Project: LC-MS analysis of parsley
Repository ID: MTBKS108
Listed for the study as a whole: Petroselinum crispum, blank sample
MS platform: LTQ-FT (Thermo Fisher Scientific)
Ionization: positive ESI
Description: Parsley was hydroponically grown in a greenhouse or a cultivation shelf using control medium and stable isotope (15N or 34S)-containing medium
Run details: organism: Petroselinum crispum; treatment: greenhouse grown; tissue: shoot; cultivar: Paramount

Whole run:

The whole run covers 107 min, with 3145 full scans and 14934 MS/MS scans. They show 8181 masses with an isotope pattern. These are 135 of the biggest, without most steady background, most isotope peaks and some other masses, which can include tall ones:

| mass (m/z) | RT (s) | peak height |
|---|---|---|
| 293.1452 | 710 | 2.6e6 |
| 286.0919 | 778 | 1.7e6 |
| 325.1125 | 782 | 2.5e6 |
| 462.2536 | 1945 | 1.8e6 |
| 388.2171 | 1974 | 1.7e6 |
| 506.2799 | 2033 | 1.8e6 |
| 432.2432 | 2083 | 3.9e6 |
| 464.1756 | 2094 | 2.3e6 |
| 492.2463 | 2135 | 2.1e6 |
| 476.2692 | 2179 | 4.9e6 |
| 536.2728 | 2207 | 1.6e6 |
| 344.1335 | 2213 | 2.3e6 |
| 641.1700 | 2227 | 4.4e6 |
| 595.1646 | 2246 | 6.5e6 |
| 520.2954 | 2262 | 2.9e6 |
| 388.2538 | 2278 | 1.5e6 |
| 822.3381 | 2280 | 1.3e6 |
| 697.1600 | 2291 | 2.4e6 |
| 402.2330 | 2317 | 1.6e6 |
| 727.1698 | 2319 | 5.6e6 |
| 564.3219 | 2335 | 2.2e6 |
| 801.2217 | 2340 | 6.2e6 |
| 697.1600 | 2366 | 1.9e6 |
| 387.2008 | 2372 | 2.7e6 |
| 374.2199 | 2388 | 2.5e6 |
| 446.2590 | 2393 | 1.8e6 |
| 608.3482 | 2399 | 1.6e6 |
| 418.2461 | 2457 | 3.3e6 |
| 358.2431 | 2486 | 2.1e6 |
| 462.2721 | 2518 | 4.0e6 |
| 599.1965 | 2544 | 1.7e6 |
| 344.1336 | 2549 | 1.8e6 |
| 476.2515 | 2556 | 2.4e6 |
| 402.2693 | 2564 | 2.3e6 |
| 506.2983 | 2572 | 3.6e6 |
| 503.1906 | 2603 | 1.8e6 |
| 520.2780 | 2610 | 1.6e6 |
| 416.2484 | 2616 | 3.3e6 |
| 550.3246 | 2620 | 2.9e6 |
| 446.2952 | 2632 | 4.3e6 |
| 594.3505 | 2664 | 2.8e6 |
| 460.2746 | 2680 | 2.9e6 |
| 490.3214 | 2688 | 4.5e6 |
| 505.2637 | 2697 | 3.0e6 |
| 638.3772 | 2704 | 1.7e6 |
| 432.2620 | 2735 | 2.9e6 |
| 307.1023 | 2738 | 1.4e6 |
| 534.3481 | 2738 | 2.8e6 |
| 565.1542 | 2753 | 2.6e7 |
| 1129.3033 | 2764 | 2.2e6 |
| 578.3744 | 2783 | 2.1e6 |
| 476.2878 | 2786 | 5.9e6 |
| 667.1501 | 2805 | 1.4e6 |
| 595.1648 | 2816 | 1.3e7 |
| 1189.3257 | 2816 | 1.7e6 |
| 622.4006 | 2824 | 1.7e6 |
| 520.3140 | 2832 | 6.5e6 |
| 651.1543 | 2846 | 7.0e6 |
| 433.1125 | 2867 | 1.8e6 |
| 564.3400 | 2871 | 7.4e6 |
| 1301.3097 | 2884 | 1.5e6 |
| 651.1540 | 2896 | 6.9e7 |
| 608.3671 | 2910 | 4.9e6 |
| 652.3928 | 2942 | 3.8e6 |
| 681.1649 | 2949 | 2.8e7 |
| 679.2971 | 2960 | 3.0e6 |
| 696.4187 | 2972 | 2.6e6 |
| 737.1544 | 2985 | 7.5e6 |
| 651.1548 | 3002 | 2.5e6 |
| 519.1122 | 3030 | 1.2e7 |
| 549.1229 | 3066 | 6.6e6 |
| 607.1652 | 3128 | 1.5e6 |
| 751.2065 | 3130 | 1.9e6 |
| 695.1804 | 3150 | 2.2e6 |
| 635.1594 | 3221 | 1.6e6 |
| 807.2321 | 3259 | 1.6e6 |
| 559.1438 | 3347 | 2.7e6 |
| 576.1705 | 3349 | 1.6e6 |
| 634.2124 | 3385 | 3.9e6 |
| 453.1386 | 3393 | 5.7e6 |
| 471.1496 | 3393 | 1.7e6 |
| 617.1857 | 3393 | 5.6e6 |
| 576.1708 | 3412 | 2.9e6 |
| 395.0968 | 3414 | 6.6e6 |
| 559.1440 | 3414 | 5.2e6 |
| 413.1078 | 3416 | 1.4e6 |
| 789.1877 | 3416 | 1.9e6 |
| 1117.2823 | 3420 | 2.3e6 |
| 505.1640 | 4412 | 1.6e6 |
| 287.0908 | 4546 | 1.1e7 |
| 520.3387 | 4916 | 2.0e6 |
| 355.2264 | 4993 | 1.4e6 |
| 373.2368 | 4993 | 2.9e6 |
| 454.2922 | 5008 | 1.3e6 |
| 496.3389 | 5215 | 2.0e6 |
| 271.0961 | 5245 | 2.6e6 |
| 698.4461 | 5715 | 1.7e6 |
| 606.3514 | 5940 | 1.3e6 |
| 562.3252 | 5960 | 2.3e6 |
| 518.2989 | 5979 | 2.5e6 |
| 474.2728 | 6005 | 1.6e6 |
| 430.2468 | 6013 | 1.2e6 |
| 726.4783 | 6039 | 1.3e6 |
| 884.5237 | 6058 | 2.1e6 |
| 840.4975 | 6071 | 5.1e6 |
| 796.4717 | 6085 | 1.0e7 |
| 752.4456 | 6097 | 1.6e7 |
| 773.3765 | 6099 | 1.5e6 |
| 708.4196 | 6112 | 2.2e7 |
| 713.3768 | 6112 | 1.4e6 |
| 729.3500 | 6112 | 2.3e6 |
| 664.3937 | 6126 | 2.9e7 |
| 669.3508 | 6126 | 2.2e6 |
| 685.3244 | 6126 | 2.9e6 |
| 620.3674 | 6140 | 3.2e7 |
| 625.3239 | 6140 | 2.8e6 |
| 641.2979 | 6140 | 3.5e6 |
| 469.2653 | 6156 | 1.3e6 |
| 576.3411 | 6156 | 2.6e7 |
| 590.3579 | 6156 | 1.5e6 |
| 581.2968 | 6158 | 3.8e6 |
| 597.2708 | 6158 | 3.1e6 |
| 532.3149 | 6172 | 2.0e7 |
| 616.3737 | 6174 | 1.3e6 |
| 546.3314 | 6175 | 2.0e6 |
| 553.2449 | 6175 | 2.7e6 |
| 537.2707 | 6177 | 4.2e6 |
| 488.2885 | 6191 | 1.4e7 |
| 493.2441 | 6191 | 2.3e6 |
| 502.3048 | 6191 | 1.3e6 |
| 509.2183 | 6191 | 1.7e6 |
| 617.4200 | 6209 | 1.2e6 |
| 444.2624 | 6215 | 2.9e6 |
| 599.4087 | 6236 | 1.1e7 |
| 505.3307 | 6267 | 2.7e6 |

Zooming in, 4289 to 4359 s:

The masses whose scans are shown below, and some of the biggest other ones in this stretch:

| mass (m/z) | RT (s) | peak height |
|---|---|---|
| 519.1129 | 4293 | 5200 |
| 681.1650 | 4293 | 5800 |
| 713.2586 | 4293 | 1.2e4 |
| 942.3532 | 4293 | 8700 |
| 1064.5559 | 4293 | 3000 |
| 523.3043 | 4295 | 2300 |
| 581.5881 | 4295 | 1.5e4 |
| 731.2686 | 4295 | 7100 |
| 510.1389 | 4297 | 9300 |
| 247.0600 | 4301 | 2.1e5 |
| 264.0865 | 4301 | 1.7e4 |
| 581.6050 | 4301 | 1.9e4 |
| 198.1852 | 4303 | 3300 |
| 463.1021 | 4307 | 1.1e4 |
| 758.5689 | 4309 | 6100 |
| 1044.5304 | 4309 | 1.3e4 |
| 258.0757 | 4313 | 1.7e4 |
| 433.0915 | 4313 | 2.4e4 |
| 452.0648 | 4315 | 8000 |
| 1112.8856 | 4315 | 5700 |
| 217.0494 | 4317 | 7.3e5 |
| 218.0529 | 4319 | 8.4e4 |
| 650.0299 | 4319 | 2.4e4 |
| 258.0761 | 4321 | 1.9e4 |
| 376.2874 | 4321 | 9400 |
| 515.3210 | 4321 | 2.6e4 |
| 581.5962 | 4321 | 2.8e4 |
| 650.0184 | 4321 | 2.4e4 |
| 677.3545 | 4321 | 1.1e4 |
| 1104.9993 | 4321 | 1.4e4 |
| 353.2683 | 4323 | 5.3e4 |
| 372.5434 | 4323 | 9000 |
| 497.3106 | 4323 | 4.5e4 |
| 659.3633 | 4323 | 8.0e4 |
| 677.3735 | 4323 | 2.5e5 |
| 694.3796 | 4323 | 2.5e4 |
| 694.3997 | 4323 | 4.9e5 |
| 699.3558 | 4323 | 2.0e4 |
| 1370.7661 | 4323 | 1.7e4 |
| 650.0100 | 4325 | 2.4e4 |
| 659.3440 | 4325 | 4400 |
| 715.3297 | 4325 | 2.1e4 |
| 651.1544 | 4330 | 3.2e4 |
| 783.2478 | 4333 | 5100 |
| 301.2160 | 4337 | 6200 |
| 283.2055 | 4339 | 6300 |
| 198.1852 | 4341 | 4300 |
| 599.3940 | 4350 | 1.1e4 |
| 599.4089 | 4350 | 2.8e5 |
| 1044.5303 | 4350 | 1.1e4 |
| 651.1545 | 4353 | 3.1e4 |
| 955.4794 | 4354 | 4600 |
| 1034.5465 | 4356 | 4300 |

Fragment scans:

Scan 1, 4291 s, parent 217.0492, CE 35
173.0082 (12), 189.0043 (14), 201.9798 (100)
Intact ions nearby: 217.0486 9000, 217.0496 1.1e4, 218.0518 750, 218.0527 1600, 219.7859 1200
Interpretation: Composition C12H9O4+; not identified further. This scan alone may not settle the call. Some main peaks are unassigned, so the spectrum may be mixed.

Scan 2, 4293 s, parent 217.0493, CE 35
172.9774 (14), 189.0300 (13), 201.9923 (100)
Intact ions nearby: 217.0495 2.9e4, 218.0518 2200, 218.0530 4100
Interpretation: Composition C12H9O4+; not identified further. This scan alone may not settle the call. Some main peaks are unassigned, so the spectrum may be mixed.

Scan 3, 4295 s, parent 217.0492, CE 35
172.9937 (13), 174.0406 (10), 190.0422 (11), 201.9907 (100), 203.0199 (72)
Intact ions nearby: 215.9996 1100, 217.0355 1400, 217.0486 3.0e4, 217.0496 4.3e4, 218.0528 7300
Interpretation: Composition C12H9O4+; not identified further. This scan alone may not settle the call. Some main peaks are unassigned, so the spectrum may be mixed.

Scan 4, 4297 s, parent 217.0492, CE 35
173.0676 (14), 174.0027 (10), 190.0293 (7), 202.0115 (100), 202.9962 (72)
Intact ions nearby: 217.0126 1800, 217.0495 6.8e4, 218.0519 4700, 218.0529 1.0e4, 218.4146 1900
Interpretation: Composition C12H9O4+; not identified further. This scan alone may not settle the call. Some main peaks are unassigned, so the spectrum may be mixed.

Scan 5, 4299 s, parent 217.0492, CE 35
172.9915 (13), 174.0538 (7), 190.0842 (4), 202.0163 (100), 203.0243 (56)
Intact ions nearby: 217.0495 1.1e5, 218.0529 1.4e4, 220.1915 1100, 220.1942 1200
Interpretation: Composition C12H9O4+; not identified further. This scan alone may not settle the call. Some main peaks are unassigned, so the spectrum may be mixed.

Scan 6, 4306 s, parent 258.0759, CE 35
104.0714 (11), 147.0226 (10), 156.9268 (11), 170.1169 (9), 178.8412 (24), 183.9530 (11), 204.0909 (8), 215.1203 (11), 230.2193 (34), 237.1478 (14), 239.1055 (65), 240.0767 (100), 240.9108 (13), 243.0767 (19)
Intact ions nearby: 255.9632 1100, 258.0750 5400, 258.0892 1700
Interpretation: Ion formula probably C14H12NO4+. Another ion of the same compound would help confirm this. Some main peaks are unassigned, so the spectrum may be mixed.

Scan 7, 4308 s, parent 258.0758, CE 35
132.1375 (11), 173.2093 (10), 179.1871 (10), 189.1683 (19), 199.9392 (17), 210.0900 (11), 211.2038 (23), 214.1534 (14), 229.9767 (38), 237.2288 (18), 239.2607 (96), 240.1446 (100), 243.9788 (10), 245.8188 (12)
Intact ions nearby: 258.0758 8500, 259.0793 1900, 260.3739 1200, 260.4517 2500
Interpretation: Ion formula probably C14H12NO4+. Another ion of the same compound would help confirm this. Some main peaks are unassigned, so the spectrum may be mixed.

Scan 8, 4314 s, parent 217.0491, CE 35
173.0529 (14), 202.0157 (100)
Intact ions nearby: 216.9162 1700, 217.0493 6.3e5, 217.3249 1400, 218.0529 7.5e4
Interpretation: Composition C12H9O4+; not identified further. This scan alone may not settle the call. Some main peaks are unassigned, so the spectrum may be mixed.

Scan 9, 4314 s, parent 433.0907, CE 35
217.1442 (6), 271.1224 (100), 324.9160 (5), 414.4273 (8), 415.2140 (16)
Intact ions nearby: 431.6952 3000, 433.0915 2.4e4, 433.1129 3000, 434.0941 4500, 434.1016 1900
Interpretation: Unassigned.

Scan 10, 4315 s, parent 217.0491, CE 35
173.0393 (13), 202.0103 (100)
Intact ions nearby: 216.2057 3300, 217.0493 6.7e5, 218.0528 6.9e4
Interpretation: Composition C12H9O4+; not identified further. This scan alone may not settle the call. Some main peaks are unassigned, so the spectrum may be mixed.

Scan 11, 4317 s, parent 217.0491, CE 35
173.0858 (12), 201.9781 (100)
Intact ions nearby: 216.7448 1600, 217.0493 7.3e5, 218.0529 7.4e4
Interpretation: Composition C12H9O4+; not identified further. This scan alone may not settle the call. Some main peaks are unassigned, so the spectrum may be mixed.

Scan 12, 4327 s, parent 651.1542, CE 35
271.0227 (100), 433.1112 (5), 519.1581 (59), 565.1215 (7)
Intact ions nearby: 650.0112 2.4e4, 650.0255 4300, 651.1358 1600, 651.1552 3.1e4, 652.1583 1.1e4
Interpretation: Composition C29H31O17+; not identified further. This scan alone may not settle the call.
Fragment ions:
- 433.1112 = C21H21O10+
- 565.1215 = C25H25O15+

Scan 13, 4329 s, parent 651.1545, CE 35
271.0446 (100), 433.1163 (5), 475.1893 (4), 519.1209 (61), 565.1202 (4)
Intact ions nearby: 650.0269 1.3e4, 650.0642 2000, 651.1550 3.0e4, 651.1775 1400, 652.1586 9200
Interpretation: Composition C29H31O17+; not identified further. This scan alone may not settle the call.
Fragment ions:
- 271.0446 = C11H11O8+
- 565.1202 = C25H25O15+

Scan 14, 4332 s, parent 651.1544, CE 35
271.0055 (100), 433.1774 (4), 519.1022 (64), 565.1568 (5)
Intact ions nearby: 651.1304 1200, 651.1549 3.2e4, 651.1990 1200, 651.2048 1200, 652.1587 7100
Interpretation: Composition C29H31O17+; not identified further. This scan alone may not settle the call. Some main peaks are unassigned, so the spectrum may be mixed.

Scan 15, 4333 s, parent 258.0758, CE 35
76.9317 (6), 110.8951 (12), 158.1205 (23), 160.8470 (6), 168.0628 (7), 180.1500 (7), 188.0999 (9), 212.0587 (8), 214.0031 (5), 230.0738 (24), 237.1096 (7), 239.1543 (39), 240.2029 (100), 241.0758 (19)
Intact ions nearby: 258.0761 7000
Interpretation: Ion formula probably C14H12NO4+. Another ion of the same compound would help confirm this. Some main peaks are unassigned, so the spectrum may be mixed.

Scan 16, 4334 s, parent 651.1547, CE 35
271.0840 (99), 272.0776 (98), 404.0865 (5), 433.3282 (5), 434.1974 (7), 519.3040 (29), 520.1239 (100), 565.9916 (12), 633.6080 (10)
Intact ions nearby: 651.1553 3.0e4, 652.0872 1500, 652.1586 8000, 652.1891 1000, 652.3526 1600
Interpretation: Composition C29H31O17+; not identified further. This scan alone may not settle the call. Some main peaks are unassigned, so the spectrum may be mixed.

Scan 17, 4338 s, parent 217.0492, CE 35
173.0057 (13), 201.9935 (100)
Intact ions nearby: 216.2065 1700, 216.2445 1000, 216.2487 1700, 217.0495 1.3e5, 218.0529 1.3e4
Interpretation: Composition C12H9O4+; not identified further. This scan alone may not settle the call. Some main peaks are unassigned, so the spectrum may be mixed.

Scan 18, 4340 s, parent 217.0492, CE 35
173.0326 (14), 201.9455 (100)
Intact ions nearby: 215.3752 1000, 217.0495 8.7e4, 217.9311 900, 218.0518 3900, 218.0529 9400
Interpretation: Composition C12H9O4+; not identified further. This scan alone may not settle the call. Some main peaks are unassigned, so the spectrum may be mixed.

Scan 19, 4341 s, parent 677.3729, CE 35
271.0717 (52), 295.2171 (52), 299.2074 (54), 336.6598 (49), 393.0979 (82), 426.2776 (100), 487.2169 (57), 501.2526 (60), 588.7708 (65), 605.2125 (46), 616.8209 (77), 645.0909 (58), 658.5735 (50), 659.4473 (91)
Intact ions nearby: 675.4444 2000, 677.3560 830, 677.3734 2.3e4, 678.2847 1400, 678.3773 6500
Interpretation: Ion formula probably C33H57O14+. Another ion of the same compound would help confirm this. Some main peaks are unassigned, so the spectrum may be mixed.

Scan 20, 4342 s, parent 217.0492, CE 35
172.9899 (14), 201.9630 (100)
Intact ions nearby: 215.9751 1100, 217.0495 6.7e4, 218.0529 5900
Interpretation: Composition C12H9O4+; not identified further. This scan alone may not settle the call. Some main peaks are unassigned, so the spectrum may be mixed.

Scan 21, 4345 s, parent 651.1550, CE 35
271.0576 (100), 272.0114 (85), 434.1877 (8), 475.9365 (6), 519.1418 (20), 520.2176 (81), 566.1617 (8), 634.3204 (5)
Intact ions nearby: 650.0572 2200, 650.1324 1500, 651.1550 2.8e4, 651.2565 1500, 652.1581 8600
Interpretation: Composition C29H31O17+; not identified further. This scan alone may not settle the call.

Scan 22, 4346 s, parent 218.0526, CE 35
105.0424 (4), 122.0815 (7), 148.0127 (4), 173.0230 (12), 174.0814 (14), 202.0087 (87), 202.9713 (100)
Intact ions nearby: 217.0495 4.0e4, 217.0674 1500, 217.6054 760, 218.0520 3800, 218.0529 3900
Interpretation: Ion formula probably C12H9O4+. What was isolated is the M+1 isotope of that ion. The spectrum may be mixed.

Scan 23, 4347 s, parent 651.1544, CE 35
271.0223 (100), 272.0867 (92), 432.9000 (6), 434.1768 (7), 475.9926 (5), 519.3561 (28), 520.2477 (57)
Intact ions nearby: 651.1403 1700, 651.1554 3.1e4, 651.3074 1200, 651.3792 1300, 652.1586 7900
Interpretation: Composition C29H31O17+; not identified further. This scan alone may not settle the call.

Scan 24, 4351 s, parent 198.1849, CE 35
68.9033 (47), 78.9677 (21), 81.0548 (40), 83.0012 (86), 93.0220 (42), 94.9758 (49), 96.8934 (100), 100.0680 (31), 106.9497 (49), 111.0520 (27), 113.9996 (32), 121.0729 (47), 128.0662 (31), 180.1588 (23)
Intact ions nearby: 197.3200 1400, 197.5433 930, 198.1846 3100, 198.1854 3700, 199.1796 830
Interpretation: Ion formula probably C12H24NO+. Some main peaks are unassigned, so the spectrum may be mixed. The spectrum may be mixed.

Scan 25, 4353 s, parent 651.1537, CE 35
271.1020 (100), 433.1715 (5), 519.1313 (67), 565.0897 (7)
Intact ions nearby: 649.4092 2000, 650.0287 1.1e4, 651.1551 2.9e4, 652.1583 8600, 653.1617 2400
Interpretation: Composition C29H31O17+; not identified further. This scan alone may not settle the call.
Fragment ions:
- 271.1020 = C9H19O9+

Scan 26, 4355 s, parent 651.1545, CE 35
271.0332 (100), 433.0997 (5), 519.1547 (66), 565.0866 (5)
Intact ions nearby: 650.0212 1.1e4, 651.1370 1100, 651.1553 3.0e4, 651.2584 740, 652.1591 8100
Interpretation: Composition C29H31O17+; not identified further. This scan alone may not settle the call. Some main peaks are unassigned, so the spectrum may be mixed.

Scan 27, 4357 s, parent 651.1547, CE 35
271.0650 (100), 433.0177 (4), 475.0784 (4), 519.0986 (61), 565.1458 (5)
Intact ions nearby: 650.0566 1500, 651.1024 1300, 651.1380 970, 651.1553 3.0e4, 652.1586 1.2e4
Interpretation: Composition C29H31O17+; not identified further. This scan alone may not settle the call.
Fragment ions:
- 271.0650 = C8H15O10+
- 519.0986 = C20H23O16+

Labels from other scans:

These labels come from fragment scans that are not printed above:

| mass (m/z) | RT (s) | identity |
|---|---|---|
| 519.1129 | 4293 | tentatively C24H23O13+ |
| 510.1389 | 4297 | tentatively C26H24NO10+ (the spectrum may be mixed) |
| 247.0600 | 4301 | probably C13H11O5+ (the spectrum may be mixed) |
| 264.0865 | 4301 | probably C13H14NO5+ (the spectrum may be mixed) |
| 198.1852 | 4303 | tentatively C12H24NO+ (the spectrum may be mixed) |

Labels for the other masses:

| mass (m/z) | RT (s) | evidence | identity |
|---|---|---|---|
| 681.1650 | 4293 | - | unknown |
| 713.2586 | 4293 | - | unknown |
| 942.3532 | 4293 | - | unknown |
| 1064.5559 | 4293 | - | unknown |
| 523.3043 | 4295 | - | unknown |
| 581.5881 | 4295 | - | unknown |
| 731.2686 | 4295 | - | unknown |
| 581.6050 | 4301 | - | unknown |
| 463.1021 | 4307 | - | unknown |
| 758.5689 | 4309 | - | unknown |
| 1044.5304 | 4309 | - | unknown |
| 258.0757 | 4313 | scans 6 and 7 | tentatively C14H12NO4+ (the spectrum may be mixed) |
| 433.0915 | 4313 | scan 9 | unknown |
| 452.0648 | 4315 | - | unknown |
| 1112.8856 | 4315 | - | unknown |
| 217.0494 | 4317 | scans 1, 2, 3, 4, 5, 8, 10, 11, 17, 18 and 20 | probably C12H9O4+ (the spectrum may be mixed) |
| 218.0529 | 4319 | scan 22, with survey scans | probably an isotope peak of 217.0494 |
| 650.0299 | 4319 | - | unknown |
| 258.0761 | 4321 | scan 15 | tentatively C14H12NO4+ (the spectrum may be mixed) |
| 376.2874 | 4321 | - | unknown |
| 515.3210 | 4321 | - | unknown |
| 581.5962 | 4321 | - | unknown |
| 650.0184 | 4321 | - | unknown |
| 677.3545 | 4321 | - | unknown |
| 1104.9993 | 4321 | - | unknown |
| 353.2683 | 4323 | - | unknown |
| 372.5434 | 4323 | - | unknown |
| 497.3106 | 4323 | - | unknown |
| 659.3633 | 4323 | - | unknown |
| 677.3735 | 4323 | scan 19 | tentatively C33H57O14+ (the spectrum may be mixed), which with 699.3558, 694.3997, 715.3297 and 1370.7661 fits [M+H]+ of C33H56O14 |
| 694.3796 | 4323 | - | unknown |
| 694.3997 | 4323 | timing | probably [M+NH4]+ of the molecule that gives 677.3735 (tentatively C33H56O14) |
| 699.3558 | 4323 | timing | probably [M+Na]+ of the molecule that gives 677.3735 (tentatively C33H56O14) |
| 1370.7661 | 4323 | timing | probably [2M+NH4]+ of the molecule that gives 677.3735 (tentatively C33H56O14) |
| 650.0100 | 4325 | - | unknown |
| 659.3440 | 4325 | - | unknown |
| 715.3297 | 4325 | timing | probably [M+K]+ of the molecule that gives 677.3735 (tentatively C33H56O14) |
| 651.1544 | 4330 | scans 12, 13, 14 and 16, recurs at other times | probably C29H31O17+ (perhaps background, or a peak's tail) |
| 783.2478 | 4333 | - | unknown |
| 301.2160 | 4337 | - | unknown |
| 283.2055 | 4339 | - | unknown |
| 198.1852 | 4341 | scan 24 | tentatively C12H24NO+ (the spectrum may be mixed) |
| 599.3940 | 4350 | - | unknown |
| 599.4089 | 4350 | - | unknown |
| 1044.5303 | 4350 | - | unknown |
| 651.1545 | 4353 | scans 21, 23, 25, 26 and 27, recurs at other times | probably C29H31O17+ (perhaps background, or a peak's tail) |
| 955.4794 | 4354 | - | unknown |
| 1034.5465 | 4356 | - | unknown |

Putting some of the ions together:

- At 4323 s, 5 masses probably come from one molecule, C33H56O14: 677.3735 [M+H]+, 699.3558 [M+Na]+, 694.3997 [M+NH4]+, 715.3297 [M+K]+ and 1370.7661 [2M+NH4]+.